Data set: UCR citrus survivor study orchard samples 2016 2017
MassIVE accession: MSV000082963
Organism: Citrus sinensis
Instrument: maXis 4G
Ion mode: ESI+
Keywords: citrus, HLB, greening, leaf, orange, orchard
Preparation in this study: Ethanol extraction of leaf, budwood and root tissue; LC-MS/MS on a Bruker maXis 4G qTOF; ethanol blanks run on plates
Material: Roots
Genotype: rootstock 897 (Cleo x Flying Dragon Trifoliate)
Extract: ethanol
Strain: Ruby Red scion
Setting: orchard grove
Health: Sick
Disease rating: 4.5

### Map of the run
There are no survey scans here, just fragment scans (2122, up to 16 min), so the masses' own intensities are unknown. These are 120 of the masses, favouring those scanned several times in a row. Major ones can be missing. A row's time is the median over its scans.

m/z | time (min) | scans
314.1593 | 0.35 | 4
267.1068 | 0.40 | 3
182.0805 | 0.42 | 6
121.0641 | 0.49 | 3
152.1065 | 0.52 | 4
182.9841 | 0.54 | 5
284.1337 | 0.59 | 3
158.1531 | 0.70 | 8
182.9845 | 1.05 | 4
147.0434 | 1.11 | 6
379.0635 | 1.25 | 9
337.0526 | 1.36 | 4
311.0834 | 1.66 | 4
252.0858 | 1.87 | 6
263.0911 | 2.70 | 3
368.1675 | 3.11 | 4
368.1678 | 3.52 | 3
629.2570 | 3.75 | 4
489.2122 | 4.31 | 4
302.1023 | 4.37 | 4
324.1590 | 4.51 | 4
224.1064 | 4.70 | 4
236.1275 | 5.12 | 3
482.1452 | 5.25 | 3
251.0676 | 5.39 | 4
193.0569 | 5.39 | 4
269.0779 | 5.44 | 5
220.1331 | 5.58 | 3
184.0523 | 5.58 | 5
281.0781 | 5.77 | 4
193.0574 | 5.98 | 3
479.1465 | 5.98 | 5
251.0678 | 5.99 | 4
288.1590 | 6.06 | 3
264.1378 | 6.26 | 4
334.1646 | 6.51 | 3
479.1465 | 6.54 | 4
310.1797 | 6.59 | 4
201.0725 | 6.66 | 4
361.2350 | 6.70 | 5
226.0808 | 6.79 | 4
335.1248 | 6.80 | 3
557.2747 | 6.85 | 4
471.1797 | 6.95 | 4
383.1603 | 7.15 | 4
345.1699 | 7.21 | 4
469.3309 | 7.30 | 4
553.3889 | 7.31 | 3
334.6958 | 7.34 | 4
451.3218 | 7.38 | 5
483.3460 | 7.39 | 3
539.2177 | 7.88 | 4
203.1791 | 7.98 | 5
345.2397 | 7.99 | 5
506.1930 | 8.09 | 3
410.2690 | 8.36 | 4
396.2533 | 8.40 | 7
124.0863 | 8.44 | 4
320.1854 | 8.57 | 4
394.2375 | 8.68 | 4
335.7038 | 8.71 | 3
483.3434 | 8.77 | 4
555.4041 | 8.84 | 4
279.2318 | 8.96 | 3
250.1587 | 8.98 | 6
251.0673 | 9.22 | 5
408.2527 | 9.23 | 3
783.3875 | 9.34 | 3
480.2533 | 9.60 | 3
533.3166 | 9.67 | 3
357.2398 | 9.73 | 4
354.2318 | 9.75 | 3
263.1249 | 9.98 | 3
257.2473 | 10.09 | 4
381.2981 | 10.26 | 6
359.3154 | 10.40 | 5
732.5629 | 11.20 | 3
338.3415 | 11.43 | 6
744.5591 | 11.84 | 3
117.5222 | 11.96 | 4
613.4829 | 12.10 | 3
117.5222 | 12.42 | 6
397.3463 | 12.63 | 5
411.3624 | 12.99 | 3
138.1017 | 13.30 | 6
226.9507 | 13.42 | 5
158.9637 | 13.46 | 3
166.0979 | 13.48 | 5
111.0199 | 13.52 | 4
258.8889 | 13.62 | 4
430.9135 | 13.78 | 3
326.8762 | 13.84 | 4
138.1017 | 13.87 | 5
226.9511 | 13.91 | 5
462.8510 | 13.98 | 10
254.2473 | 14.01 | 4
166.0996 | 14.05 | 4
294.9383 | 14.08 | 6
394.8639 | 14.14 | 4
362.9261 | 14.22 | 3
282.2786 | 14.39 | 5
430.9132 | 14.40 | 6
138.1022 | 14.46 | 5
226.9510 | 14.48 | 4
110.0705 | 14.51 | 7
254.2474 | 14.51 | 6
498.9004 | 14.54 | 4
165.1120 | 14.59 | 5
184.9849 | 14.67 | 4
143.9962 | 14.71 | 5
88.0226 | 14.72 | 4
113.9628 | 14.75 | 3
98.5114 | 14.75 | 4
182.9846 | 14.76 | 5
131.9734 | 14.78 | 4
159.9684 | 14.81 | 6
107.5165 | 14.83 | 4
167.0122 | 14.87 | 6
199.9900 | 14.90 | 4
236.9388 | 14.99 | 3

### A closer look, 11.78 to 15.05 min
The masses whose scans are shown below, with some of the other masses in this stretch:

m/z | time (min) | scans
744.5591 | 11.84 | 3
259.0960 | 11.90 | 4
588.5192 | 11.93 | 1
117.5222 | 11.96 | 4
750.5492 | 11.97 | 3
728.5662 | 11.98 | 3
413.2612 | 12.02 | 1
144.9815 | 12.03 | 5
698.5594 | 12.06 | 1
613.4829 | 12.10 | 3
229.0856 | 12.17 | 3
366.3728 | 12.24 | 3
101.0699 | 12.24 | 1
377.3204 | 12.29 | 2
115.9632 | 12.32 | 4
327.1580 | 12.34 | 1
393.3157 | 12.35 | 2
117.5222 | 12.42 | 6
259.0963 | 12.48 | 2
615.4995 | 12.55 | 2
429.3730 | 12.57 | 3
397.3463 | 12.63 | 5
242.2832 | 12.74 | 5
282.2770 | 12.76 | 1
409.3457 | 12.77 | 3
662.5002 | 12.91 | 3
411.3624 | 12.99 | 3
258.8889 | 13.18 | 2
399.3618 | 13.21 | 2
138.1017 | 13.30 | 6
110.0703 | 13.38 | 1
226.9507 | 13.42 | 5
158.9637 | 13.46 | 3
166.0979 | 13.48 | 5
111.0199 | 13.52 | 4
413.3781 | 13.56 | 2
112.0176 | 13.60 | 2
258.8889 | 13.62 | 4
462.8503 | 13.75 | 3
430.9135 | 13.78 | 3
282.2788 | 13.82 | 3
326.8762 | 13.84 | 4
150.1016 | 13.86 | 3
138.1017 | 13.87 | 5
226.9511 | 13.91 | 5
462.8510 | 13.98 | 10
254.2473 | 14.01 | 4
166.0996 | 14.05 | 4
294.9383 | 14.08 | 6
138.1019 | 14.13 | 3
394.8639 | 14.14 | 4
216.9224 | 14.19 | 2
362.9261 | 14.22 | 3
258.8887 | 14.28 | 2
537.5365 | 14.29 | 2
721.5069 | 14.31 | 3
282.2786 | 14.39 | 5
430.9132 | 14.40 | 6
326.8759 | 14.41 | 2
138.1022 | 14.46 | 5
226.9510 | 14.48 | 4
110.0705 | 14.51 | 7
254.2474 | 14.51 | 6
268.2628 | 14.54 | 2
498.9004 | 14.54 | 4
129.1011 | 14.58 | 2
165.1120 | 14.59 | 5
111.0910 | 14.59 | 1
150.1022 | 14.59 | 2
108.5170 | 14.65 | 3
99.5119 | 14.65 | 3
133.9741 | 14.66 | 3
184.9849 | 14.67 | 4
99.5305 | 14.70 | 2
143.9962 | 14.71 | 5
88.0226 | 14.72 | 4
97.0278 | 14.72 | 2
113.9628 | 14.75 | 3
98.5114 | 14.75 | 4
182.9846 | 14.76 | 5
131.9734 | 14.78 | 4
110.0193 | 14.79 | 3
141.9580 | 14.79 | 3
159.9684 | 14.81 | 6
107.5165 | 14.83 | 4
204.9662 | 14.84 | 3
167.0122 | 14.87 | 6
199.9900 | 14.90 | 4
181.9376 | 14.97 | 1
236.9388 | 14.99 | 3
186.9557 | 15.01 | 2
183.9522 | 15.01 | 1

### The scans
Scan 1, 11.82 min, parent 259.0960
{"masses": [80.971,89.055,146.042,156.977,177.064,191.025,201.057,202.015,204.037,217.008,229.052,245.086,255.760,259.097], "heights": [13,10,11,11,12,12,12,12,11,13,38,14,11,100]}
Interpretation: Tentative composition C15H15O4+.

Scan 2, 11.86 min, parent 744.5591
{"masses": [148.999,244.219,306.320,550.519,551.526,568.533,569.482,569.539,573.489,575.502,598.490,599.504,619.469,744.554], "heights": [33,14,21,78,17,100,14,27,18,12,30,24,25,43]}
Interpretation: Tentative composition C41H78NO10+.

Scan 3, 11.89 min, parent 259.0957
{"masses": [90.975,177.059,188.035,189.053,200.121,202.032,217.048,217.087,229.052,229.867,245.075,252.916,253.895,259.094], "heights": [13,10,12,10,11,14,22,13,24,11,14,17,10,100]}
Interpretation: Ion formula C15H15O4+; adduct and structure open. This scan alone may not settle the call.

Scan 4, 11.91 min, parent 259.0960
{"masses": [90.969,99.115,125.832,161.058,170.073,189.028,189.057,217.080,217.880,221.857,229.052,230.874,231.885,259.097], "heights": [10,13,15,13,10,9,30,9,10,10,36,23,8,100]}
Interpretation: Tentative composition C15H15O4+. Some main peaks are unassigned, so the spectrum may be mixed.

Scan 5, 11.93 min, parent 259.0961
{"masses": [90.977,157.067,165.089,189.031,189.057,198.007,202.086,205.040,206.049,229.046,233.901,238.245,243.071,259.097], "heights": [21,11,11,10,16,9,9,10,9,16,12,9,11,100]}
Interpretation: Ion formula C15H15O4+; adduct and structure open. This scan alone may not settle the call.

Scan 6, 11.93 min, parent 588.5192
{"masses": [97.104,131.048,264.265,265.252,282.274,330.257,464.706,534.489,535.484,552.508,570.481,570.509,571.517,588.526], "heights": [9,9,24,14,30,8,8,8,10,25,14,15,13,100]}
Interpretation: Neutral losses: H2O to 570.509, 3 H2O to 534.489.

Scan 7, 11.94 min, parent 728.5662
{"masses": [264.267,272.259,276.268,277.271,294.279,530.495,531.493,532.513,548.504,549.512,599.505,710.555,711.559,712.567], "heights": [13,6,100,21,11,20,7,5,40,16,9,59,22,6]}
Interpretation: Lipid HexCer 35:2;O3 (C41H77NO9, [M+H]+); chains and positions are not fixed. (p = 0.97).
Peak formulas, by exact mass:
  710.555 C41H76NO8+
  599.505 C39H67O4+
  548.504 C35H66NO3+
  530.495 C35H64NO2+
  294.279 C19H36NO+
  276.268 C19H34N+
  272.259 C16H34NO2+
  264.267 C18H34N+

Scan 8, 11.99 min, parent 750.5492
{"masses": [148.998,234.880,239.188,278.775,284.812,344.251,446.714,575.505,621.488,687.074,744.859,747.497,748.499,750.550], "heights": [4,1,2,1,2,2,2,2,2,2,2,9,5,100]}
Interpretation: Elutes with scan 7, and the two masses fit one molecule, C41H77NO9, as [M+H]+ there and [M+Na]+ here. So this ion is probably C41H77NNaO9+.

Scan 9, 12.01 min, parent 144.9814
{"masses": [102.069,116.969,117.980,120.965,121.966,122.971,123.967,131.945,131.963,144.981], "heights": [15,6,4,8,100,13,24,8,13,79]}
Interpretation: Likely inorganic or metal-containing ion. (p = 0.80)

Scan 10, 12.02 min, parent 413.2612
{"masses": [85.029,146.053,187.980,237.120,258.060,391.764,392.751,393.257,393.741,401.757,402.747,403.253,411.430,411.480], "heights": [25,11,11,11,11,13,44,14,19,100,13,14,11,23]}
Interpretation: Fragments with one fitting formula: 85.029 C4H5O2+.

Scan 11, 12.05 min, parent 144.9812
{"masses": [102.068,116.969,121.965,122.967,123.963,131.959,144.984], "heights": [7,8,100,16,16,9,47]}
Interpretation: Likely inorganic or metal-containing ion. (p = 0.80)

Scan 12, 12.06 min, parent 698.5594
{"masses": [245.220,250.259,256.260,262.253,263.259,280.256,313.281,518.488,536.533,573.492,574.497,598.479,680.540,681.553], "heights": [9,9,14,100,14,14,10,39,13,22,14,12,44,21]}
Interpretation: A weak lead: HexCer 34:2;O2, C40H75NO8, [M+H]+. (p = 0.58).
Peak formulas, by exact mass:
  680.540 C40H74NO7+
  598.479 C38H64NO4+
  574.497 C33H68NO6+
  536.533 C35H70NO2+
  518.488 C34H64NO2+
  262.253 C18H32N+

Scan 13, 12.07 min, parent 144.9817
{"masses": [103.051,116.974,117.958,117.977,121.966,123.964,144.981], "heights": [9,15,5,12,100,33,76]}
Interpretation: Likely inorganic or metal-containing ion. (p = 0.80)

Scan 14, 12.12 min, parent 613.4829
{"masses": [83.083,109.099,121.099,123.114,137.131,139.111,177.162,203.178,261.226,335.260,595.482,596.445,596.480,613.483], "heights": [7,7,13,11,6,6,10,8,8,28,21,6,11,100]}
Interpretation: Tentative composition C39H65O5+.

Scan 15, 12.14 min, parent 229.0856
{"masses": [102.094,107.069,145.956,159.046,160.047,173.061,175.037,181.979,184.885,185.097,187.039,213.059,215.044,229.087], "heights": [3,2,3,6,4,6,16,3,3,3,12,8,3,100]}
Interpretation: Ion formula C14H13O3+; adduct and structure open.

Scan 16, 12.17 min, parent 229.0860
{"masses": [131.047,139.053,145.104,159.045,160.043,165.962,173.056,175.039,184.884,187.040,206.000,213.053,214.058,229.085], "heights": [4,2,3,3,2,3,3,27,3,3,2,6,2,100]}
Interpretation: Ion C14H13O3+, likely [M+H]+ of C14H12O3; structure open. This scan alone may not settle the call. (p = 0.91).
Structure candidates for C14H12O3 [M+H]+, most likely first:
  Seselin, CC1(C)C=Cc2c(ccc3ccc(=O)oc23)O1 0.17
  Xanthyletin, CC1(C)C=Cc2cc3ccc(=O)oc3cc2O1 0.10
  something else 0.73
Peak formulas, by exact mass:
  229.085 C14H13O3+ precursor
  213.053 C13H9O3+
  187.040 C11H7O3+
  175.039 C10H7O3+
  139.053 C11H7+

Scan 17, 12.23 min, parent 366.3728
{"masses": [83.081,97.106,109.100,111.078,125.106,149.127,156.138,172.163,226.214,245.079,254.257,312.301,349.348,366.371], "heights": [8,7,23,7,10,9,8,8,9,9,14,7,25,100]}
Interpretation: Tentative composition C24H48NO+.

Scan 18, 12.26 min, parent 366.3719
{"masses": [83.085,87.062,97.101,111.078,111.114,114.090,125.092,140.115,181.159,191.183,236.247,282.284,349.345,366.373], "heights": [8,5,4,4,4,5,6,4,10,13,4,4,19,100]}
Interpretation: A weak lead: FA 24:1 amide, C24H47NO, [M+H]+.

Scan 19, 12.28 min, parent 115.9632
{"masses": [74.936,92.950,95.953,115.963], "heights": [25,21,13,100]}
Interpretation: Likely inorganic or metal-containing ion. This scan alone may not settle the call. (p = 0.78)

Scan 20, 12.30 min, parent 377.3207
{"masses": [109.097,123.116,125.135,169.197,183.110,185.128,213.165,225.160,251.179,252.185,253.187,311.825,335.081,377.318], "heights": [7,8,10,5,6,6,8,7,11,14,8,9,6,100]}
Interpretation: Tentative composition C28H41+. This scan alone may not settle the call.

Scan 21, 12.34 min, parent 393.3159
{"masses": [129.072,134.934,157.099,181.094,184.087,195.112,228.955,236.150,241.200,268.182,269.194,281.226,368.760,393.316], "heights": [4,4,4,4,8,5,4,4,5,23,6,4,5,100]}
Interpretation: Formula candidates: C28H41O+, score 0.20.

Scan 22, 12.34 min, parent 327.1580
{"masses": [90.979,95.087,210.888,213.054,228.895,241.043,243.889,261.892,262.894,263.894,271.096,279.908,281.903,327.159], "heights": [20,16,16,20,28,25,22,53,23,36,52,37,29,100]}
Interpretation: Tentative composition C20H23O4+. This scan alone may not settle the call. Some main peaks are unassigned, so the spectrum may be mixed.

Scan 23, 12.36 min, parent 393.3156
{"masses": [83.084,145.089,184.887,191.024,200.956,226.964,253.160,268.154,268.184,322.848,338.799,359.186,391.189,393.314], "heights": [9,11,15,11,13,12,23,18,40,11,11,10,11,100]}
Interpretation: Tentative composition C28H41O+. The call may need more than this one scan.

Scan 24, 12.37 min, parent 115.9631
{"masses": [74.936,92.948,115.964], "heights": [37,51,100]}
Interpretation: Likely inorganic or metal-containing ion. This scan alone may not settle the call. (p = 0.78)

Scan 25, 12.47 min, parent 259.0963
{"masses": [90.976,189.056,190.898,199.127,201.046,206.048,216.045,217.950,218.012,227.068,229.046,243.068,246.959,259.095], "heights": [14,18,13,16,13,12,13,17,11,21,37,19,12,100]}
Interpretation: Ion formula C15H15O4+; adduct and structure open.

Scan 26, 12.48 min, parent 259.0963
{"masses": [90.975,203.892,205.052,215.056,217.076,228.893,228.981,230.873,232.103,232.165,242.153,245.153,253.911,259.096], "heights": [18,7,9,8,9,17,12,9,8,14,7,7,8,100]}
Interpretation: Ion formula C15H15O4+; adduct and structure open. This scan alone may not settle the call.

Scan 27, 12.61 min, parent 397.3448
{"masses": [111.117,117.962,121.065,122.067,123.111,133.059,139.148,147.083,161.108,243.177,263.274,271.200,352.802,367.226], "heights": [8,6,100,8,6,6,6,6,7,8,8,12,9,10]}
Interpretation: Fragments with one fitting formula: 139.148 C10H19+, 111.117 C8H15+. Formula candidates: C28H45O+, score 0.22; C23H45N2O3+, score 0.11.

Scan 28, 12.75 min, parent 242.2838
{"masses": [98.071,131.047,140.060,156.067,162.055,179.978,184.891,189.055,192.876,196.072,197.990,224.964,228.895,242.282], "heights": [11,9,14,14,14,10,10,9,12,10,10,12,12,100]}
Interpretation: Tentative composition C16H36N+.

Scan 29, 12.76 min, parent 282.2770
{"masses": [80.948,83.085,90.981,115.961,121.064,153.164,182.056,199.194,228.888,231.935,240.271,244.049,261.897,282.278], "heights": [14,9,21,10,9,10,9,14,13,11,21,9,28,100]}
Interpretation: Tentative composition C18H36NO+. This scan alone may not settle the call.

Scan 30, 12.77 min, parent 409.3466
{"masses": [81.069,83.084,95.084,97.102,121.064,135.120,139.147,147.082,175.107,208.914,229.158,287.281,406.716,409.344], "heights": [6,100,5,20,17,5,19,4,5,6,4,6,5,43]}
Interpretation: Tentative composition C29H45O+. (p = 0.57).
Peak formulas, by exact mass:
  409.344 C29H45O+ precursor
  229.158 C16H21O+
  139.147 C10H19+
  121.064 C8H9O+
  97.102 C7H13+
  95.084 C7H11+
  83.084 C6H11+
  81.069 C6H9+

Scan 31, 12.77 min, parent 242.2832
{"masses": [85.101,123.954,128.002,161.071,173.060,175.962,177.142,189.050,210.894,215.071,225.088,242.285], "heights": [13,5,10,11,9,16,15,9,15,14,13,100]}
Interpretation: Tentative composition C16H36N+.

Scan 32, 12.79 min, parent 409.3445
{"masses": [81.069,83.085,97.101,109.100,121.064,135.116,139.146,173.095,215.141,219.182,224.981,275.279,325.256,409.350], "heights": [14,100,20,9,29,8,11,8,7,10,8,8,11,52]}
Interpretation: Fragments with one fitting formula: 135.116 C10H15+, 97.101 C7H13+, 83.085 C6H11+, 81.069 C6H9+. Formula candidates: C29H45O+, score 0.44; C24H45N2O3+, score 0.13.

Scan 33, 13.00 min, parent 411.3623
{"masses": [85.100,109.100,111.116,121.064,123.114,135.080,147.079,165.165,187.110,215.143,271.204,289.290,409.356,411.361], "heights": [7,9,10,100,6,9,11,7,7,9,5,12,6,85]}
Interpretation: Tentative composition C29H47O+. (p = 0.81).
Peak formulas, by exact mass:
  289.290 C21H37+
  271.204 C19H27O+
  215.143 C15H19O+
  187.110 C13H15O+
  147.079 C10H11O+
  135.080 C9H11O+
  121.064 C8H9O+
  111.116 C8H15+
  109.100 C8H13+
  85.100 C6H13+

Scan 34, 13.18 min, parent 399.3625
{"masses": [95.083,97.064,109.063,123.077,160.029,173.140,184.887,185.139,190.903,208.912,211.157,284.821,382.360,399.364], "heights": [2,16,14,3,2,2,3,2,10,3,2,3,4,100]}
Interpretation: Tentative composition C28H47O+.

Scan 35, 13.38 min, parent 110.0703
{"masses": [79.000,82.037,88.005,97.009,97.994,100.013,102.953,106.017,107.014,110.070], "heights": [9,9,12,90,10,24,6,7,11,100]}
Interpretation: Tentative composition C5H8N3+. This scan alone may not settle the call.

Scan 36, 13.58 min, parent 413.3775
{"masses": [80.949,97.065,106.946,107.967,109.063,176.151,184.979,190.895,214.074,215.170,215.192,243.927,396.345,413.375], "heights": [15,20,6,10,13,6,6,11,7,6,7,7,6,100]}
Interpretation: Tentative composition C29H49O+.

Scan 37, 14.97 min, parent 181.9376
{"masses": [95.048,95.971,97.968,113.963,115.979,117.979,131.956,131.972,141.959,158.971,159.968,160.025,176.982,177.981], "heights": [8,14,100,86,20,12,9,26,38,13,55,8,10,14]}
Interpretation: Likely inorganic or metal-containing ion. (p = 0.80)

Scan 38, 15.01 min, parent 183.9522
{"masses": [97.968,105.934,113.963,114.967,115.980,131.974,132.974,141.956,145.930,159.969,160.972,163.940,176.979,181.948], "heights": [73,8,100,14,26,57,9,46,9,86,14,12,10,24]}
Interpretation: Likely inorganic or metal-containing ion. (p = 0.80)

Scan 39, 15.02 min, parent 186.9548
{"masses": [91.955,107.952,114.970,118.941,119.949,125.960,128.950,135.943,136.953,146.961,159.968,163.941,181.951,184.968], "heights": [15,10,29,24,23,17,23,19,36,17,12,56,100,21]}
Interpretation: Likely inorganic or metal-containing ion. (p = 0.80)

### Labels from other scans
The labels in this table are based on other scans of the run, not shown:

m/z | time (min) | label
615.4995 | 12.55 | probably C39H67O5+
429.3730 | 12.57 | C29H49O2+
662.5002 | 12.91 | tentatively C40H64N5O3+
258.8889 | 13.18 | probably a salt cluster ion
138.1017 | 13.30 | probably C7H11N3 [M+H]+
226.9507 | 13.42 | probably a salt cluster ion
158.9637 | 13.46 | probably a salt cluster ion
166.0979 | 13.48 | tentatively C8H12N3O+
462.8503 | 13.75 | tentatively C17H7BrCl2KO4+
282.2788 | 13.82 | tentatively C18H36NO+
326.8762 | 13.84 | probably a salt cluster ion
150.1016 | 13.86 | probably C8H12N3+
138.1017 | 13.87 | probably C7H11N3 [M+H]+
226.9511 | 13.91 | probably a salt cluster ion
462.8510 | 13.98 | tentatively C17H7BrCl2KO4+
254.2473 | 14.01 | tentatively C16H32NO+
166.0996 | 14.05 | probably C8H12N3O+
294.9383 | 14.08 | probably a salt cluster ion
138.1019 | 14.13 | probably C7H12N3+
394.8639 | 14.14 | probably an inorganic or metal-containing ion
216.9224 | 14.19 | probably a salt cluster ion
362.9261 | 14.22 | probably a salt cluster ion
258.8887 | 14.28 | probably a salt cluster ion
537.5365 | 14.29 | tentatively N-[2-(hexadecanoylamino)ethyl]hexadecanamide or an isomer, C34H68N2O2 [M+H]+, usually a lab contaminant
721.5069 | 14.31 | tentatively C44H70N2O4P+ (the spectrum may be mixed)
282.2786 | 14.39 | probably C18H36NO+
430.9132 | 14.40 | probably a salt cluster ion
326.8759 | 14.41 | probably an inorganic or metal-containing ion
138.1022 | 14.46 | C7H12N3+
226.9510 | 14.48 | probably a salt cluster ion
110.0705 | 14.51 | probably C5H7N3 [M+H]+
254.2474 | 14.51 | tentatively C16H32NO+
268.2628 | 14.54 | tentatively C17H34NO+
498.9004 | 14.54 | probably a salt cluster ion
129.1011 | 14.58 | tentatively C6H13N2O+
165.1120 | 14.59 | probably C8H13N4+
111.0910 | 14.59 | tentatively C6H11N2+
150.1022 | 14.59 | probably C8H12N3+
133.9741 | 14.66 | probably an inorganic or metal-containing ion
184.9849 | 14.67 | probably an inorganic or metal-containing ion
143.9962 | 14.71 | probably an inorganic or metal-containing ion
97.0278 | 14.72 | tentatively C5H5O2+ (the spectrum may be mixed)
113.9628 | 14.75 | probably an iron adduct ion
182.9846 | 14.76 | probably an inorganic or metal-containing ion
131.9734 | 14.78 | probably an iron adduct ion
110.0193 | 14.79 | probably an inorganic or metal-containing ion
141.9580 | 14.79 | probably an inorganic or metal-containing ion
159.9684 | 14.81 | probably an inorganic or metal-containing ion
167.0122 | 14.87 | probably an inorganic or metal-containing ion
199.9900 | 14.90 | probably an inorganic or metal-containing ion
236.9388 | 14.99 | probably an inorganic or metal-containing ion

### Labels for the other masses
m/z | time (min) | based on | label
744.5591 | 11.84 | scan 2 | tentatively C41H78NO10+
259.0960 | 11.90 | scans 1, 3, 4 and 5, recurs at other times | tentatively C15H15O4+ (perhaps background, or a peak's tail)
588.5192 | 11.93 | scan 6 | unassigned
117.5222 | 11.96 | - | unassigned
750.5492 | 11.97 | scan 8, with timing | probably [M+Na]+ of the molecule that gives 728.5662 (HexCer 35:2;O3)
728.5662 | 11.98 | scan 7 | HexCer 35:2;O3, C41H77NO9 [M+H]+
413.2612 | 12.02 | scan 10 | unassigned
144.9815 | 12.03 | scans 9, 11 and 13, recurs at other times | probably an inorganic or metal-containing ion (perhaps background, or a peak's tail)
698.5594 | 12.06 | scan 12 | tentatively HexCer 34:2;O2, C40H75NO8 [M+H]+
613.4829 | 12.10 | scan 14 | tentatively C39H65O5+
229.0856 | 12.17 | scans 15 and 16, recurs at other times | probably C14H12O3 [M+H]+ (perhaps background, or a peak's tail)
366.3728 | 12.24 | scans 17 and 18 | tentatively FA 24:1 amide, C24H47NO [M+H]+, usually a lab contaminant
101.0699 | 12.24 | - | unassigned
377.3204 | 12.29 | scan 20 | tentatively C28H41+
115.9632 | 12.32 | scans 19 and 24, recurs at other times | probably an inorganic or metal-containing ion (perhaps background, or a peak's tail)
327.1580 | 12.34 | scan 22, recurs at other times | tentatively C20H23O4+ (the spectrum may be mixed) (perhaps background, or a peak's tail)
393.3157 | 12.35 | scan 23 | tentatively C28H41O+
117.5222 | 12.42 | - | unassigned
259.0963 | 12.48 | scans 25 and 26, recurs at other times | probably C15H15O4+ (perhaps background, or a peak's tail)
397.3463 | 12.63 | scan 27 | unassigned
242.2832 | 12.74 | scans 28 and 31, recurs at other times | tentatively C16H36N+ (perhaps background, or a peak's tail)
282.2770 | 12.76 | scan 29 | tentatively C18H36NO+
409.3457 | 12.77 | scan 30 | tentatively C29H45O+
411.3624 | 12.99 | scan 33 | tentatively C29H47O+
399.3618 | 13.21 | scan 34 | tentatively C28H47O+
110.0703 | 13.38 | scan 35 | tentatively C5H8N3+
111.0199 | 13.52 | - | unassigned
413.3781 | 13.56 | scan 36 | tentatively C29H49O+
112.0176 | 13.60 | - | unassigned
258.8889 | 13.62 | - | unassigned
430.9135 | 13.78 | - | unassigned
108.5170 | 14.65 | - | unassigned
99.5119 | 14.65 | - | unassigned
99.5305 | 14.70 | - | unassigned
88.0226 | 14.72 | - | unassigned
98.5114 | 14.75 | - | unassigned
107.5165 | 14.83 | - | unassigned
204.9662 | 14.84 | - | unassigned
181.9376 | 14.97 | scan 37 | probably an inorganic or metal-containing ion
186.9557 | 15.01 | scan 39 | probably an inorganic or metal-containing ion
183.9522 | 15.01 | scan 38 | probably an inorganic or metal-containing ion

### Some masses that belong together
- At 11.98 min, 2 masses probably come from one molecule, HexCer 35:2;O3 (C41H77NO9): 728.5662 [M+H]+ and 750.5492 [M+Na]+.